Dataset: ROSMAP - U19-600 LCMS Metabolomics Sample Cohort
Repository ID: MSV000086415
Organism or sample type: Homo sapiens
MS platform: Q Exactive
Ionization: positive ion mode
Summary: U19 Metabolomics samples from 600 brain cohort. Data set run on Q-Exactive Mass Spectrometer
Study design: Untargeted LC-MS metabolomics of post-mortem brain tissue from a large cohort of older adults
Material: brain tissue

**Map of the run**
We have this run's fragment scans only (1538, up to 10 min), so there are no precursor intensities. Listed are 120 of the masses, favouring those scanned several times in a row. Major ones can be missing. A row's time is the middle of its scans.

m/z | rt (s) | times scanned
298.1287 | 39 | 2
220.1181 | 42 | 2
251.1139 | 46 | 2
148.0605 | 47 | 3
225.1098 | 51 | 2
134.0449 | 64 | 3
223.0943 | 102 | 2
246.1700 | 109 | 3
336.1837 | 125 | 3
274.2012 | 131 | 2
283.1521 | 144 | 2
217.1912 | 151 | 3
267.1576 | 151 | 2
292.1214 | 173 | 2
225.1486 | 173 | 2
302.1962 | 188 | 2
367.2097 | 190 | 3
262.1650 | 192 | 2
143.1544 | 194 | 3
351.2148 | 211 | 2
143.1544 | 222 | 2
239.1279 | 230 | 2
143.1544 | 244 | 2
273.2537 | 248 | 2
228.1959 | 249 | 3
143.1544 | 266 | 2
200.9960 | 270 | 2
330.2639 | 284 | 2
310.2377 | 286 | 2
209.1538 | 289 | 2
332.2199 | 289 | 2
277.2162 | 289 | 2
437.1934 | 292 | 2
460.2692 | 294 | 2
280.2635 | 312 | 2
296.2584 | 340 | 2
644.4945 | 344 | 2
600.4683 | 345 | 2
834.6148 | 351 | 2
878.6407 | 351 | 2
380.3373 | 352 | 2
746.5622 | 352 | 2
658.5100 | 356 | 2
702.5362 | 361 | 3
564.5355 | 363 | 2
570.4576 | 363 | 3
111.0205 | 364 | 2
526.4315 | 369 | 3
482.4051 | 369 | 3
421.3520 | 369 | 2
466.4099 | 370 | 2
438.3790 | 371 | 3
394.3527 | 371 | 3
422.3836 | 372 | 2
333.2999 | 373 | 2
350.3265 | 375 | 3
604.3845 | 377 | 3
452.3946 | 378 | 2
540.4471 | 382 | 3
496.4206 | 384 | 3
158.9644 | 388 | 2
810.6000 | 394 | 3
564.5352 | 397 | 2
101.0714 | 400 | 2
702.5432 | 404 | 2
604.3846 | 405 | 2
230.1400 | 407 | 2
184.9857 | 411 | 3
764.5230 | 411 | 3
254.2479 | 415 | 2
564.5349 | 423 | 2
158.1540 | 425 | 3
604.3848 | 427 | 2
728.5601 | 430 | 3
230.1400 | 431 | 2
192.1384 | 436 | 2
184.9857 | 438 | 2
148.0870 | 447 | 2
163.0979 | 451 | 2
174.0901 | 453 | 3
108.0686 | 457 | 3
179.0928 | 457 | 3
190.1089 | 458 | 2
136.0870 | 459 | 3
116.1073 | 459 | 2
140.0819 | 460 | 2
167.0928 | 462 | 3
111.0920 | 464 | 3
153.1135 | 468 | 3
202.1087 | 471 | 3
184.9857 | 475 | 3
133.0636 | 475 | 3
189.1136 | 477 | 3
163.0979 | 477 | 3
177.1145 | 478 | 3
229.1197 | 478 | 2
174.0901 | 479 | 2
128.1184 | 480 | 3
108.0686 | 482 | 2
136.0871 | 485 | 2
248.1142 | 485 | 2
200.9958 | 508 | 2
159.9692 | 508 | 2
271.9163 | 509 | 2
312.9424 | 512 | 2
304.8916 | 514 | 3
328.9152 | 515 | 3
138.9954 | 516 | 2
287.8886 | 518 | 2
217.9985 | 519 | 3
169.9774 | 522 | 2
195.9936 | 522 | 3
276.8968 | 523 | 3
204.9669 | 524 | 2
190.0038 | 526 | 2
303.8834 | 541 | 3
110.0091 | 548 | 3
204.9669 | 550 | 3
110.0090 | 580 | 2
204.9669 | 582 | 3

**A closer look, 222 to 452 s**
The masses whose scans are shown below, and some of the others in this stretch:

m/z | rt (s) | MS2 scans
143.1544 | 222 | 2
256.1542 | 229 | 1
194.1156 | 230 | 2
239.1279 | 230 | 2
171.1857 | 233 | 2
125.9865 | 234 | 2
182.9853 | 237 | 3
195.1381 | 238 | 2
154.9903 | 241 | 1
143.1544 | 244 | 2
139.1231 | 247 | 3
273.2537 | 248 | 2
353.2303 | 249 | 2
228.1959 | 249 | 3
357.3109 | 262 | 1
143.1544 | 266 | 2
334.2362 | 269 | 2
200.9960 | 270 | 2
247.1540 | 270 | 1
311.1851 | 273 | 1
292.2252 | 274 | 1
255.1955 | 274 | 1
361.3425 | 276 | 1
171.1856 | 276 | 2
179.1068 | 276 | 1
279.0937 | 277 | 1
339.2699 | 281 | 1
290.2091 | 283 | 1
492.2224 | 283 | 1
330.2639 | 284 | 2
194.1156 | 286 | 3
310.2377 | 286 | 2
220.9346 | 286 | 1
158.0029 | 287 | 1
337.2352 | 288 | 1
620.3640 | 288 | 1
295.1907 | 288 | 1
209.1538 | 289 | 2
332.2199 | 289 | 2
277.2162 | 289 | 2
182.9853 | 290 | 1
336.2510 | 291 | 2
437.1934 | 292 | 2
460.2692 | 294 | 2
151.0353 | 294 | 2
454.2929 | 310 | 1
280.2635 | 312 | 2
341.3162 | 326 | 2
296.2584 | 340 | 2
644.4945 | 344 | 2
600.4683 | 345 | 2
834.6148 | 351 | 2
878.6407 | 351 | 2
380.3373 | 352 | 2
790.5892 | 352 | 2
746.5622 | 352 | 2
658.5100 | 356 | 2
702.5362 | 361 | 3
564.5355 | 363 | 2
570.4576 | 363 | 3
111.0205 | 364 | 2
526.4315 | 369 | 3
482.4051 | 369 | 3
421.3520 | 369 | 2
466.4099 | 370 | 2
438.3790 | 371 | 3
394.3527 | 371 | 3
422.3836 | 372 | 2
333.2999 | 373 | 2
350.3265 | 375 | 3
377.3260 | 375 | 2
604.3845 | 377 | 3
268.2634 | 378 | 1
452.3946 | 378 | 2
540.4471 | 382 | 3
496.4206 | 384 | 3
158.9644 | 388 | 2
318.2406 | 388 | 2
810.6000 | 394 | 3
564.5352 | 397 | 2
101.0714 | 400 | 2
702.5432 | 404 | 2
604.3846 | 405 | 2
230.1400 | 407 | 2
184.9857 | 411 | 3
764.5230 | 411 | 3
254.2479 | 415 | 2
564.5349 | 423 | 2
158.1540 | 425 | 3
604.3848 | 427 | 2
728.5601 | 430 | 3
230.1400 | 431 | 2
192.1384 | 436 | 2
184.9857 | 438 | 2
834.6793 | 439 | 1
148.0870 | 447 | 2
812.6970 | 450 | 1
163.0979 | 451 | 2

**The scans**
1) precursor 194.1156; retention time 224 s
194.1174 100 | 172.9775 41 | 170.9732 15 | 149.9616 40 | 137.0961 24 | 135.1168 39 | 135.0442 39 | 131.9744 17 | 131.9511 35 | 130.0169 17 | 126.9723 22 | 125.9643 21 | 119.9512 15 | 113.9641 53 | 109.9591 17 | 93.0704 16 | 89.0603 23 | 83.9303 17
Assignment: Reads as inorganic or metal-containing ion. A better scan would help confirm this. (p = 0.78)

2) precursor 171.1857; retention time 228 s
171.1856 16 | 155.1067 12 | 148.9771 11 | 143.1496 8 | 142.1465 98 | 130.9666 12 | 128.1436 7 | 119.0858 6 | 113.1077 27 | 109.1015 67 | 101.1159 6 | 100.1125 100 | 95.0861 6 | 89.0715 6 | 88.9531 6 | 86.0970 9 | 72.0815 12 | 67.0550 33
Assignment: Likely formula C10H22N2 ([M+H]+, ion C10H23N2+). (p = 0.84).
Annotated peaks: 67.0550 C5H7+ | 72.0815 C4H10N+ (loss of C6H13N) | 86.0970 C5H12N+ (loss of C5H11N) | 100.1125 C6H14N+ (loss of C4H9N) | 113.1077 C6H13N2+ (loss of C4H10) | 128.1436 C8H18N+ (loss of C2H5N) | 171.1856 C10H23N2+ (precursor)

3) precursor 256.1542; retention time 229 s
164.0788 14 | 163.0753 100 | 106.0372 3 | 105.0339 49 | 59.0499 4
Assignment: Likely formula C13H18O4 ([M+NH4]+, ion C13H22NO4+). (p = 0.99).
Annotated peaks: 105.0339 C7H5O+ | 163.0753 C10H11O2+
Chance of each structure for C13H18O4 [M+NH4]+: 1-(1-hydroxypropan-2-yloxy)propan-2-yl benzoate, CC(CO)OCC(C)OC(=O)c1ccccc1 (0.13) | 1-(2-hydroxypropoxy)propan-2-yl benzoate, CC(O)COCC(C)OC(=O)c1ccccc1 (0.10) | 2-(2-hydroxypropoxy)propyl benzoate, CC(O)COC(C)COC(=O)c1ccccc1 (0.08) | 2-(1-hydroxypropan-2-yloxy)propyl benzoate, CC(CO)OC(C)COC(=O)c1ccccc1 (0.05) | other (0.64)

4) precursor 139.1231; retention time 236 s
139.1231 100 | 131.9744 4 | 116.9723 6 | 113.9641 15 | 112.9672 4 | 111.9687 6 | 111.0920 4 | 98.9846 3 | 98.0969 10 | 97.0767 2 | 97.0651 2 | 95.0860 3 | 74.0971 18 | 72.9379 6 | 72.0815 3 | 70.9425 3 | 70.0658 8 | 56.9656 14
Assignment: Ion formula probably C8H15N2+. The call may need more than this one scan.

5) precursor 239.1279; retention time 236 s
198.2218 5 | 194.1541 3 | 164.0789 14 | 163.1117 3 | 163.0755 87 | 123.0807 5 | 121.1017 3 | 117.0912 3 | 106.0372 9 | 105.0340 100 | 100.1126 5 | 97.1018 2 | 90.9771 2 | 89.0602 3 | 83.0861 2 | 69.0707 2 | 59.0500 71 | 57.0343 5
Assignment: Appears at about the same time as scan 3, and the two masses fit one molecule, C13H18O4, as [M+NH4]+ there and [M+H]+ here. So this ion is probably C13H19O4+.
Annotated peaks: 57.0343 C3H5O+ | 59.0500 C3H7O+ | 105.0340 C7H5O+ | 123.0807 C8H11O+ | 163.0755 C10H11O2+ (loss of C3H8O2)
Chance of each structure for C13H18O4 [M+H]+: 1-(1-hydroxypropan-2-yloxy)propan-2-yl benzoate, CC(CO)OCC(C)OC(=O)c1ccccc1 (0.05) | 3-(3-hydroxypropoxy)propyl benzoate, O=C(OCCCOCCCO)c1ccccc1 (0.04) | 1-(2-hydroxypropoxy)propan-2-yl benzoate, CC(O)COCC(C)OC(=O)c1ccccc1 (0.03) | other (0.88)

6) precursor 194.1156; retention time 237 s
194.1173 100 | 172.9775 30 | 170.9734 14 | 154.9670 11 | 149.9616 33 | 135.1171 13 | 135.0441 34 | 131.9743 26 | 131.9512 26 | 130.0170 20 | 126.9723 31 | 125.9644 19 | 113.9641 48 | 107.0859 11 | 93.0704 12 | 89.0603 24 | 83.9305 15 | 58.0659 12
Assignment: Reads as inorganic or metal-containing ion. A better scan would help confirm this. (p = 0.78)

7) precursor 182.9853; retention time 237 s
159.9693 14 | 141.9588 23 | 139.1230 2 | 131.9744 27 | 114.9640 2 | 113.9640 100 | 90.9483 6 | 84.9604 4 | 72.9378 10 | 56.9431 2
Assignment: Reads as inorganic or metal-containing ion. (p = 0.80)

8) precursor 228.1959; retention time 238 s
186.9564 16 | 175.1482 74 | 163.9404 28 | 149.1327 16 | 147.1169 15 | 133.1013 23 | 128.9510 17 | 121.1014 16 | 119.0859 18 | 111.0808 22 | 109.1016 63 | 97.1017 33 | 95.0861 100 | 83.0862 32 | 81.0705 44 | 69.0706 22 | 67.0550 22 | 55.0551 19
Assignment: Composition C13H26NO2+; not identified further. (p = 1.00).
Annotated peaks: 55.0551 C4H7+ | 67.0550 C5H7+ | 69.0706 C5H9+ | 81.0705 C6H9+ | 83.0862 C6H11+ | 95.0861 C7H11+ | 97.1017 C7H13+ | 109.1016 C8H13+ | 111.0808 C7H11O+ | 119.0859 C9H11+ | 121.1014 C9H13+ | 133.1013 C10H13+ | 147.1169 C11H15+ | 149.1327 C11H17+ | 175.1482 C13H19+ (loss of 2 H2O + NH3)

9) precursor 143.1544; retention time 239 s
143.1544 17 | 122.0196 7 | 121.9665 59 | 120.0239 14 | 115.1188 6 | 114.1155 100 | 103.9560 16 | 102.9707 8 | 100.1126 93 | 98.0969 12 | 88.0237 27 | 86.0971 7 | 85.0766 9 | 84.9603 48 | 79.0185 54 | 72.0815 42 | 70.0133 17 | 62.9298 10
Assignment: Likely formula C8H18N2 ([M+H]+, ion C8H19N2+). (p = 0.81).
Annotated peaks: 72.0815 C4H10N+ (loss of C4H9N) | 85.0766 C4H9N2+ (loss of C4H10) | 86.0971 C5H12N+ (loss of C3H7N) | 98.0969 C6H12N+ (loss of C2H7N) | 100.1126 C6H14N+ (loss of C2H5N) | 143.1544 C8H19N2+ (precursor)

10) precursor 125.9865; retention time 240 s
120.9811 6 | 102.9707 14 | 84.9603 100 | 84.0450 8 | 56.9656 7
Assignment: Likely calcium adduct ion: CaC3H4NO2+. (p = 0.65)

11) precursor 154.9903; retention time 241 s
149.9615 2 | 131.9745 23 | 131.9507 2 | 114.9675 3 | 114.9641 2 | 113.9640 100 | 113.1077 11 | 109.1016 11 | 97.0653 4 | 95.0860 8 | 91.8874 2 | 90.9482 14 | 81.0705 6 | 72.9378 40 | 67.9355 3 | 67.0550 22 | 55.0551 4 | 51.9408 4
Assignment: Likely iron adduct ion: FeC4H7N2O+. (p = 0.94)

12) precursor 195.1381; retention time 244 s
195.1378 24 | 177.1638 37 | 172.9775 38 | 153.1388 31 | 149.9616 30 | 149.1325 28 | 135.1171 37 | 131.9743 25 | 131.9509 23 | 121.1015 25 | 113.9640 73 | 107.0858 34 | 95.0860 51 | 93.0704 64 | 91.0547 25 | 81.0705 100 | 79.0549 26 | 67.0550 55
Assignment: Composition C12H19O2+; not identified further. (p = 1.00).
Annotated peaks: 67.0550 C5H7+ | 79.0549 C6H7+ | 81.0705 C6H9+ | 91.0547 C7H7+ | 93.0704 C7H9+ | 95.0860 C7H11+ | 107.0858 C8H11+ (loss of C4H8O2) | 121.1015 C9H13+ (loss of C3H6O2) | 135.1171 C10H15+ (loss of C2H4O2) | 149.1325 C11H17+ (loss of CH2O2) | 195.1378 C12H19O2+ (precursor)

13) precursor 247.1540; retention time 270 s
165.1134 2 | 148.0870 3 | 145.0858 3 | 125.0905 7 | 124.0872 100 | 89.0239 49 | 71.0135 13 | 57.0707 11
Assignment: Ion formula probably C12H23O5+. This ion alone may not settle the call.

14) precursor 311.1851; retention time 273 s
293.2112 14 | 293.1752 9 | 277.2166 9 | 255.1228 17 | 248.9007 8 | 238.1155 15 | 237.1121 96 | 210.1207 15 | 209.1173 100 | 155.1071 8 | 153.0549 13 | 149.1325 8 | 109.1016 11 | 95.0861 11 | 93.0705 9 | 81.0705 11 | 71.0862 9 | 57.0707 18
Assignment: Likely formula C17H26O5 ([M+H]+, ion C17H27O5+). (p = 0.87).
Annotated peaks: 57.0707 C4H9+ | 71.0862 C5H11+ | 81.0705 C6H9+ | 93.0705 C7H9+ | 95.0861 C7H11+ | 109.1016 C8H13+ | 149.1325 C11H17+ | 153.0549 C8H9O3+ | 155.1071 C9H15O2+ | 209.1173 C12H17O3+ | 237.1121 C13H17O4+ (loss of C4H10O) | 255.1228 C13H19O5+ (loss of C4H8) | 293.1752 C17H25O4+ (loss of H2O)

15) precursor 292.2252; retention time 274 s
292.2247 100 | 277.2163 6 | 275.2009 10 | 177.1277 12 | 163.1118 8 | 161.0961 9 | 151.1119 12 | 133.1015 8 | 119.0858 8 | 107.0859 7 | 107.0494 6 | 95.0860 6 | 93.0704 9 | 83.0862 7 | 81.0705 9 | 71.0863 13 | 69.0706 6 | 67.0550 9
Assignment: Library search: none. Formula: undetermined. By mass alone: 163.1118 C11H15O+, 161.0961 C11H13O+, 95.0860 C7H11+, 83.0862 C6H11+, 81.0705 C6H9+.

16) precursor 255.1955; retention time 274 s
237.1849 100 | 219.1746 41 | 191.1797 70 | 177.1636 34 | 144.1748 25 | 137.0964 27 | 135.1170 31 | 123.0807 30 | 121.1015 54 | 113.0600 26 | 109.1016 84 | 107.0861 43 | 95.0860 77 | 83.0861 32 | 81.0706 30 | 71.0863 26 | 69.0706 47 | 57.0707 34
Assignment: Likely formula C15H26O3 ([M+H]+, ion C15H27O3+). (p = 0.85).
Annotated peaks: 57.0707 C4H9+ | 69.0706 C5H9+ | 71.0863 C5H11+ | 81.0706 C6H9+ | 83.0861 C6H11+ | 95.0860 C7H11+ | 107.0861 C8H11+ | 109.1016 C8H13+ | 113.0600 C6H9O2+ | 121.1015 C9H13+ | 123.0807 C8H11O+ | 135.1170 C10H15+ | 137.0964 C9H13O+ | 177.1636 C13H21+ (loss of C2H6O3) | 191.1797 C14H23+ (loss of CH2O2 + H2O) | 219.1746 C15H23O+ (loss of 2 H2O) | 237.1849 C15H25O2+ (loss of H2O)

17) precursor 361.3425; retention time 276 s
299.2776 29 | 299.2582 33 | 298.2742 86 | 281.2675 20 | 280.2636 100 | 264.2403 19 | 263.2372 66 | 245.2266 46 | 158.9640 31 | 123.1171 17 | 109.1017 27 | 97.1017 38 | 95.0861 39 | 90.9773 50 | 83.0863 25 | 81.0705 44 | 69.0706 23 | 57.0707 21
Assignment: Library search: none. Formula candidates: C20H45N2O3+ 0.36. By mass alone: 123.1171 C9H15+, 109.1017 C8H13+, 97.1017 C7H13+, 95.0861 C7H11+, 81.0705 C6H9+.

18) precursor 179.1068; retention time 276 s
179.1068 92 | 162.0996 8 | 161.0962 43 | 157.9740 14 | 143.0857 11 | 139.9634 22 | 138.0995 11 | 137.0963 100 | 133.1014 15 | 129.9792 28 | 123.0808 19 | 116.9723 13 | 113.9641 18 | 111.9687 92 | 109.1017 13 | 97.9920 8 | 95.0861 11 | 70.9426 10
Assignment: Likely formula C11H14O2 ([M+H]+, ion C11H15O2+). (p = 0.86).
Annotated peaks: 95.0861 C7H11+ (loss of C4H4O2) | 109.1017 C8H13+ (loss of C3H2O2) | 123.0808 C8H11O+ (loss of C3H4O) | 133.1014 C10H13+ (loss of CH2O2) | 137.0963 C9H13O+ (loss of C2H2O) | 143.0857 C11H11+ (loss of 2 H2O) | 161.0962 C11H13O+ (loss of H2O) | 179.1068 C11H15O2+ (precursor)
Chance of each structure for C11H14O2 [M+H]+: CC12CCC(=O)C=C1CCCC2=O (0.13) | 1,3a-dimethyl-3,5,6,7-tetrahydroindene-2,4-dione, CC1=C2CCCC(=O)C2(C)CC1=O (0.04) | other (0.83)

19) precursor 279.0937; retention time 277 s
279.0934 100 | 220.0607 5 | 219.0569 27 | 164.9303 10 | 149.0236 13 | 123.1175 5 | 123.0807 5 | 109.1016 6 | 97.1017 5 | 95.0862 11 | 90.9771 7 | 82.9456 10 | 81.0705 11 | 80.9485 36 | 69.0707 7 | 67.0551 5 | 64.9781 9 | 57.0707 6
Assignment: Ion formula probably C18H16OP+.

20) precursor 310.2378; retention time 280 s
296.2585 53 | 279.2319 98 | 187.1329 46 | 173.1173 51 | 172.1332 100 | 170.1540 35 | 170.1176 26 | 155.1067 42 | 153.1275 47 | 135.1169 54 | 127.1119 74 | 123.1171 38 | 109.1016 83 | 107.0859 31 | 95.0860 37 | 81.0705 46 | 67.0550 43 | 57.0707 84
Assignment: Ion formula probably C18H32NO3+. (p = 0.83).
Annotated peaks: 57.0707 C4H9+ | 67.0550 C5H7+ | 81.0705 C6H9+ | 95.0860 C7H11+ | 107.0859 C8H11+ | 109.1016 C8H13+ | 123.1171 C9H15+ | 127.1119 C8H15O+ | 135.1169 C10H15+ | 153.1275 C10H17O+ | 155.1067 C9H15O2+ | 170.1176 C9H16NO2+ | 170.1540 C10H20NO+ | 172.1332 C9H18NO2+ | 173.1173 C9H17O3+ | 187.1329 C10H19O3+

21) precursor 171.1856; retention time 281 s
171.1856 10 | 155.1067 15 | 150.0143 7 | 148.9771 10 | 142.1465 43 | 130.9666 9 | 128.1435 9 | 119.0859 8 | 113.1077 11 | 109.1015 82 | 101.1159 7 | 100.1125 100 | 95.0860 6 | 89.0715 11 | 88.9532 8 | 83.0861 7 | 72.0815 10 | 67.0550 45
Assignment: Likely formula C10H22N2 ([M+H]+, ion C10H23N2+). (p = 0.85).
Annotated peaks: 67.0550 C5H7+ | 72.0815 C4H10N+ (loss of C6H13N) | 83.0861 C6H11+ (loss of C4H12N2) | 100.1125 C6H14N+ (loss of C4H9N) | 113.1077 C6H13N2+ (loss of C4H10) | 128.1435 C8H18N+ (loss of C2H5N) | 171.1856 C10H23N2+ (precursor)

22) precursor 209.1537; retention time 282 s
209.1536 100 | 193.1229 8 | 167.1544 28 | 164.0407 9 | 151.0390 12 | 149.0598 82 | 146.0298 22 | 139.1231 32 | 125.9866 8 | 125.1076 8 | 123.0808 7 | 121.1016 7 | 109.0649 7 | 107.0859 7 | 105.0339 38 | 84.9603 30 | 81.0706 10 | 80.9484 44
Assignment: Ion formula probably C13H21O2+. Some main peaks are unassigned, so the spectrum may be mixed.

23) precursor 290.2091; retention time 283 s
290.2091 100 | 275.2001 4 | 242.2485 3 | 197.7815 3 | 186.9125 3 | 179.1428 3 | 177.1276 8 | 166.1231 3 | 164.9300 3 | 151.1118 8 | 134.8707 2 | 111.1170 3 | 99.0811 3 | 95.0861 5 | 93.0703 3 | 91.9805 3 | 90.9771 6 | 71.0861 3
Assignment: Ion formula probably C16H29NNaO2+. A better scan would help confirm this. (p = 0.84).
Annotated peaks: 71.0861 C5H11+ | 93.0703 C7H9+ | 95.0861 C7H11+ | 99.0811 C6H11O+ | 111.1170 C8H15+ | 151.1118 C10H15O+ | 166.1231 C10H16NO+ | 177.1276 C12H17O+ | 179.1428 C12H19O+ | 290.2091 C16H29NNaO2+ (precursor)

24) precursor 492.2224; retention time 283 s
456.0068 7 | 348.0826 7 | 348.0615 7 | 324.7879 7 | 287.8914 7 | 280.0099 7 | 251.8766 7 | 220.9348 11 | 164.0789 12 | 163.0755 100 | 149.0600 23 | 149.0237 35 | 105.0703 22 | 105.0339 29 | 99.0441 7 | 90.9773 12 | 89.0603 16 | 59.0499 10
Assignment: Likely formula C25H30O9 ([M+NH4]+, ion C25H34NO9+). (p = 0.92). Class: Benzene and substituted derivatives. A better scan would help confirm this.
Annotated peaks: 59.0499 C3H7O+ | 89.0603 C4H9O2+ | 99.0441 C5H7O2+ | 105.0339 C7H5O+ | 105.0703 C8H9+ | 149.0237 C8H5O3+ | 149.0600 C9H9O2+ | 163.0755 C10H11O2+ | 280.0099 C11H6NO8+

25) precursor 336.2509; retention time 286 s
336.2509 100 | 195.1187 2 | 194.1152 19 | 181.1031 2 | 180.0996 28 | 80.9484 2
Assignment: Ion formula probably C18H35NNaO3+. A better scan would help confirm this. (p = 0.73).
Annotated peaks: 180.0996 C8H15NNaO2+ | 194.1152 C9H17NNaO2+ | 336.2509 C18H35NNaO3+ (precursor)
Chance of each structure for C18H35NO3 [M+Na]+: N-palmitoylglycine, CCCCCCCCCCCCCCCC(=O)NCC(=O)O (0.33) | 9-(nonanoylamino)nonanoic Acid, CCCCCCCCC(=O)NCCCCCCCCC(=O)O (0.04) | other (0.63)

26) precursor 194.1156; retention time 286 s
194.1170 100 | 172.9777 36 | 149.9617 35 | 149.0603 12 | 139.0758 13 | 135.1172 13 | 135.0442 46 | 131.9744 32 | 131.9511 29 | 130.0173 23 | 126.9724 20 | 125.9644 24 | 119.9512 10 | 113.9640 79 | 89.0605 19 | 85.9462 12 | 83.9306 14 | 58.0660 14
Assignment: Reads as inorganic or metal-containing ion. A better scan would help confirm this. (p = 0.78)

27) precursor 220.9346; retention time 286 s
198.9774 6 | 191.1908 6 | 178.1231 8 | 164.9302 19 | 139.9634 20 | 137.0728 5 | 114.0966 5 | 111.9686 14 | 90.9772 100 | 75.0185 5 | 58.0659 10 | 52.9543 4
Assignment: Reads as inorganic or metal-containing ion. (p = 0.80)

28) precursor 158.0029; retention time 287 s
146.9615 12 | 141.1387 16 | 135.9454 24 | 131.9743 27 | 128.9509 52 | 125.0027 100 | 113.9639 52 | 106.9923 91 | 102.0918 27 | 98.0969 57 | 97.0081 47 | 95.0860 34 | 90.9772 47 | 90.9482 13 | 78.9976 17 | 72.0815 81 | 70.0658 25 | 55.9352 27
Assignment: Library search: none. Formula: undetermined.

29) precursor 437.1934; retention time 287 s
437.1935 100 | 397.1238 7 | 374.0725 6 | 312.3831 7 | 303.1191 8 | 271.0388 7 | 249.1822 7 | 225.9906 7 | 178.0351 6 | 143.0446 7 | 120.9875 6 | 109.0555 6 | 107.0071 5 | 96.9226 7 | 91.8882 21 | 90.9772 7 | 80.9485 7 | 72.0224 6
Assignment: Ion formula probably C24H30NaO6+. A better scan would help confirm this.

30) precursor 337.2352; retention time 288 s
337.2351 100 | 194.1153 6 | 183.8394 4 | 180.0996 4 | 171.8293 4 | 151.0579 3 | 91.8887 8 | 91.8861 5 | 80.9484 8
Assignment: Ion formula probably C18H34NaO4+. This ion alone may not settle the call.

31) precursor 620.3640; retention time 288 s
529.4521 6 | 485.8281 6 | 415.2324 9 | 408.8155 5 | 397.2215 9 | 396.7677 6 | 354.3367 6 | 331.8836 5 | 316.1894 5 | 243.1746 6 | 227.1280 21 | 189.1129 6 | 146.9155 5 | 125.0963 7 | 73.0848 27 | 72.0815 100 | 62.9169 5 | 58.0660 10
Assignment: Composition C30H54NO12+; not identified further. A better scan would help confirm this. (p = 0.97).
Annotated peaks: 125.0963 C8H13O+ | 189.1129 C9H17O4+ | 227.1280 C12H19O4+ | 243.1746 C17H23O+ | 354.3367 C22H44NO2+

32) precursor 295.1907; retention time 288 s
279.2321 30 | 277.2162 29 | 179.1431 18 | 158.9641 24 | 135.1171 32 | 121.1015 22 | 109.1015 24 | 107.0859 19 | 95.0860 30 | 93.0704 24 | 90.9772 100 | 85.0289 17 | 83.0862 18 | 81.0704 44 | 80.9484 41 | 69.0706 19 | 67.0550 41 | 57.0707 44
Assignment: Likely formula C17H26O4 ([M+H]+, ion C17H27O4+). A better scan would help confirm this. (p = 0.77).
Annotated peaks: 57.0707 C4H9+ | 67.0550 C5H7+ | 69.0706 C5H9+ | 81.0704 C6H9+ | 83.0862 C6H11+ | 85.0289 C4H5O2+ | 93.0704 C7H9+ | 95.0860 C7H11+ | 107.0859 C8H11+ | 109.1015 C8H13+ | 121.1015 C9H13+ | 135.1171 C10H15+ | 179.1431 C12H19O+

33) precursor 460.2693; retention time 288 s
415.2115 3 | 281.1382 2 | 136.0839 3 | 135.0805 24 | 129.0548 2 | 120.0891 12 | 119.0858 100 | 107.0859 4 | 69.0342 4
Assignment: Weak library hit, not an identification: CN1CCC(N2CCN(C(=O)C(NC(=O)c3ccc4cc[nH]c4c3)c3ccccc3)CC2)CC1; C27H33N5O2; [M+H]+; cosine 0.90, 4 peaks. Formula candidates: C26H38NO6+ 0.77. If C26H38NO6+: assigned product ions: 135.0805 C9H11O+, 119.0858 C9H11+, 107.0859 C8H11+.

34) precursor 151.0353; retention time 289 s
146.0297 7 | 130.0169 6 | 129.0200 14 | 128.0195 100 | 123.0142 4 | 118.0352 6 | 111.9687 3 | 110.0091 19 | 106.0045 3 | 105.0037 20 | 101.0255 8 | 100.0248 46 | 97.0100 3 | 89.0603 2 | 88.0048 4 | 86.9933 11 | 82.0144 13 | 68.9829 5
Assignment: Likely magnesium adduct ion: MgC5H7N2O2+. (p = 0.79)

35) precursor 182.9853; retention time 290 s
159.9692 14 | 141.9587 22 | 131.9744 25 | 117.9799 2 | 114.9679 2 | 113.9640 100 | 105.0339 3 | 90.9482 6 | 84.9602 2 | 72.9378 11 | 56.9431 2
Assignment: Reads as inorganic or metal-containing ion. (p = 0.80)

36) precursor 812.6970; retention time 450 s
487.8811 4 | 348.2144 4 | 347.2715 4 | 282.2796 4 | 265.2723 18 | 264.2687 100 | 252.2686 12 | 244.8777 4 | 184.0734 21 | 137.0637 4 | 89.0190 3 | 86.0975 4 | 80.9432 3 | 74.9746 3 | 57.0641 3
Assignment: HexCer 18:1;O2/24:0, C48H93NO8, [M+H]+; hexosylceramide by its class-specific fragments. Double-bond positions are not determined.
Annotated peaks: 252.2686 C17H34N+ | 264.2687 C18H34N+ | 282.2796 C18H36NO+

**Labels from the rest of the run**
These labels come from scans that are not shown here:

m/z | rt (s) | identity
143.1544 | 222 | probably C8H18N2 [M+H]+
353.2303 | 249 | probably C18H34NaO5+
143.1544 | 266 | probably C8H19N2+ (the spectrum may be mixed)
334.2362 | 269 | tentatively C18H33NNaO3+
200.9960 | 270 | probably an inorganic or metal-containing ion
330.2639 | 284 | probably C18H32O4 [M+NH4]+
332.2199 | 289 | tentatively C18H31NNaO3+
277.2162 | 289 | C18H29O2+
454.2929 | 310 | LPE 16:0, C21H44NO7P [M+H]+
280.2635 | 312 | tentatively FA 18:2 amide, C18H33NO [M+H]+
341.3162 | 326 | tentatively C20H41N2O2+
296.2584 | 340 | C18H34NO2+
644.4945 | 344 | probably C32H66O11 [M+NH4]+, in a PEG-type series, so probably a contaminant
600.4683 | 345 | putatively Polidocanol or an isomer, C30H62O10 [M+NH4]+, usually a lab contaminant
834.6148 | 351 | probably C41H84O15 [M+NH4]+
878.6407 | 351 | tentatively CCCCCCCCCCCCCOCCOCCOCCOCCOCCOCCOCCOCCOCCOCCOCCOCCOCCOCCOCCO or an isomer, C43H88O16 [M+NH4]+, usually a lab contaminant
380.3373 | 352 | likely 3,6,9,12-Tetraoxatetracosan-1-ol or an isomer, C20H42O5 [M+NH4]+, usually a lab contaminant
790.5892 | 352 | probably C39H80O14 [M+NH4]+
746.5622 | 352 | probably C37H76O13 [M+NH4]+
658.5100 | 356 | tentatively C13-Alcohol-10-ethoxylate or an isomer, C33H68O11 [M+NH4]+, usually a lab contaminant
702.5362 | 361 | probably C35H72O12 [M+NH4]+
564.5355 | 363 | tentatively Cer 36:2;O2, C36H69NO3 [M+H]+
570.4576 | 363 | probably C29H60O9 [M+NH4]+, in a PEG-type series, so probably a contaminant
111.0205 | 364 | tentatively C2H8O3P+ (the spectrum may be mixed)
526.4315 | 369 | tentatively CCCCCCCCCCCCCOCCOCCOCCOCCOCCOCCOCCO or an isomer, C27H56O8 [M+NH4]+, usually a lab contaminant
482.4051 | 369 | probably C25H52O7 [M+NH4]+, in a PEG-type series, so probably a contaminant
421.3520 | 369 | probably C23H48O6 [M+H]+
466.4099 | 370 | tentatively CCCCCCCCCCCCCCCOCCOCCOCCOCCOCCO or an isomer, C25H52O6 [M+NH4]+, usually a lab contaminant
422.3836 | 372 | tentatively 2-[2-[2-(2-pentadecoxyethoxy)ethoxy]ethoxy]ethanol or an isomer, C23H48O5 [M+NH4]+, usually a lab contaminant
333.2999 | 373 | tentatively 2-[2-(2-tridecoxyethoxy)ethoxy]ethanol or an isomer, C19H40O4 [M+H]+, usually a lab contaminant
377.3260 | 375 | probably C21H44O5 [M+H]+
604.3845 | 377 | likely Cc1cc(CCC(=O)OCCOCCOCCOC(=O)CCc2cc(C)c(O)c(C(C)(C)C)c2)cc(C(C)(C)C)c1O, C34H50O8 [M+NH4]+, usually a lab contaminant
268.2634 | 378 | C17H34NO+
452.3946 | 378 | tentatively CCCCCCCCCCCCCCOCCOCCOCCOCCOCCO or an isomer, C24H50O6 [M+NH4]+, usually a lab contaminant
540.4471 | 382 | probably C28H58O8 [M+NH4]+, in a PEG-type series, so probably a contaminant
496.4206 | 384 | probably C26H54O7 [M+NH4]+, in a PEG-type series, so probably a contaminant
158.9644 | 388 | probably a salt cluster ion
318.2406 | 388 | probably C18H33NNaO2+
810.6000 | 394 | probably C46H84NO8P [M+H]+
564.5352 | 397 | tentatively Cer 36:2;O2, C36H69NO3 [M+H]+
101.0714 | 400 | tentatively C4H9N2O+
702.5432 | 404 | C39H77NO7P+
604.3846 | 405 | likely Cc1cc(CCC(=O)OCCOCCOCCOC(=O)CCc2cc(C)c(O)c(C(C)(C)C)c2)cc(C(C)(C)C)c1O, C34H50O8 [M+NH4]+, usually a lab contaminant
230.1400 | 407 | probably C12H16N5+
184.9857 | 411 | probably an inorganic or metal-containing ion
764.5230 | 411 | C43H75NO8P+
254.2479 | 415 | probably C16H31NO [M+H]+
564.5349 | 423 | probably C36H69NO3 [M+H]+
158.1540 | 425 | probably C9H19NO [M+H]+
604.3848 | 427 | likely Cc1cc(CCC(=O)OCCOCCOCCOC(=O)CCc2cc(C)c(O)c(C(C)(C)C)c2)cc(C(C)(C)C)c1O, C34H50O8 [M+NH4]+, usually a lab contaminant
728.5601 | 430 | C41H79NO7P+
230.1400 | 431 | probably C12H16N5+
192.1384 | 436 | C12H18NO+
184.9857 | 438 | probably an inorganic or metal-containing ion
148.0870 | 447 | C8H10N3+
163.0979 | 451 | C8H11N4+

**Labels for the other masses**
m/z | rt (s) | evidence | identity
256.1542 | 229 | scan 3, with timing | probably [M+NH4]+ of the molecule that gives 239.1279 (C13H18O4)
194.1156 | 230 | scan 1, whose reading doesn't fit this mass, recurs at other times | unlabelled (perhaps background, or a peak's tail)
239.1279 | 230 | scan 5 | probably C13H18O4 [M+H]+
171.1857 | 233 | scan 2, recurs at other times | probably C10H22N2 [M+H]+ (perhaps background, or a peak's tail)
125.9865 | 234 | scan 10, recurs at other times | probably a calcium adduct ion (perhaps background, or a peak's tail)
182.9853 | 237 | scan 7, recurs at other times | probably an inorganic or metal-containing ion (perhaps background, or a peak's tail)
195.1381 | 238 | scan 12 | C12H19O2+
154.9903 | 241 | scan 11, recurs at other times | probably an iron adduct ion (perhaps background, or a peak's tail)
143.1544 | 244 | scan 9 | probably C8H18N2 [M+H]+
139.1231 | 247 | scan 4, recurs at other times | tentatively C8H15N2+ (perhaps background, or a peak's tail)
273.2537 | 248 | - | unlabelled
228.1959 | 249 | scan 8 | C13H26NO2+
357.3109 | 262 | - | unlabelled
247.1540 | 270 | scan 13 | tentatively C12H23O5+
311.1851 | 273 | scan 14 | probably C17H26O5 [M+H]+
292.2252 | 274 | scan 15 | unlabelled
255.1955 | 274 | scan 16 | probably C15H26O3 [M+H]+
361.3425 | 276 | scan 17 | unlabelled
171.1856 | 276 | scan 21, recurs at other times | probably C10H22N2 [M+H]+ (perhaps background, or a peak's tail)
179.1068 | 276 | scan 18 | probably C11H14O2 [M+H]+
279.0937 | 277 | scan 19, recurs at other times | tentatively C18H16OP+ (perhaps background, or a peak's tail)
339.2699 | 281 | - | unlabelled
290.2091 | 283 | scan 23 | tentatively C16H29NNaO2+
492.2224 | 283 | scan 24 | probably C25H30O9 [M+NH4]+
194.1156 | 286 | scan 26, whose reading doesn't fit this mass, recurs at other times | unlabelled (perhaps background, or a peak's tail)
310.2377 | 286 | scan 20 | tentatively C18H32NO3+
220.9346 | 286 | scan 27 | probably an inorganic or metal-containing ion
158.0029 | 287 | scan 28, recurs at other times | unlabelled (perhaps background, or a peak's tail)
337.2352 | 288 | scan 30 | tentatively C18H34NaO4+
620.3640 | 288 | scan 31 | probably C30H54NO12+
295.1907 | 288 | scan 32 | probably C17H26O4 [M+H]+
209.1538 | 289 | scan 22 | tentatively C13H21O2+ (the spectrum may be mixed)
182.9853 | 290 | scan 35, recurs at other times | probably an inorganic or metal-containing ion (perhaps background, or a peak's tail)
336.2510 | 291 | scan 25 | tentatively C18H35NNaO3+
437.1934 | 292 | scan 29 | tentatively C24H30NaO6+
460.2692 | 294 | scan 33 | unlabelled
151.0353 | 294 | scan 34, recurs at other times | probably a magnesium adduct ion (perhaps background, or a peak's tail)
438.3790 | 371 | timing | probably [M+NH4]+ of the molecule that gives 421.3520 (C23H48O6)
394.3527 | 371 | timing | probably [M+NH4]+ of the molecule that gives 377.3260 (C21H44O5)
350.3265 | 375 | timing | probably [M+NH4]+ of the molecule that gives 333.2999 (tentatively 2-[2-(2-tridecoxyethoxy)ethoxy]ethanol or an isomer), usually a lab contaminant
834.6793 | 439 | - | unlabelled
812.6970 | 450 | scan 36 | HexCer 18:1;O2/24:0, C48H93NO8 [M+H]+

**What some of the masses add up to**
- At 230 s, 2 masses probably come from one molecule, C13H18O4: 239.1279 [M+H]+ and 256.1542 [M+NH4]+.
- At 369 s, 2 masses probably come from one molecule, C23H48O6: 421.3520 [M+H]+ and 438.3790 [M+NH4]+.
- At 373 s, 2 masses probably come from one molecule, tentatively 2-[2-(2-tridecoxyethoxy)ethoxy]ethanol or an isomer (C19H40O4), usually a lab contaminant: 333.2999 [M+H]+ and 350.3265 [M+NH4]+.
- At 375 s, 2 masses probably come from one molecule, C21H44O5: 377.3260 [M+H]+ and 394.3527 [M+NH4]+.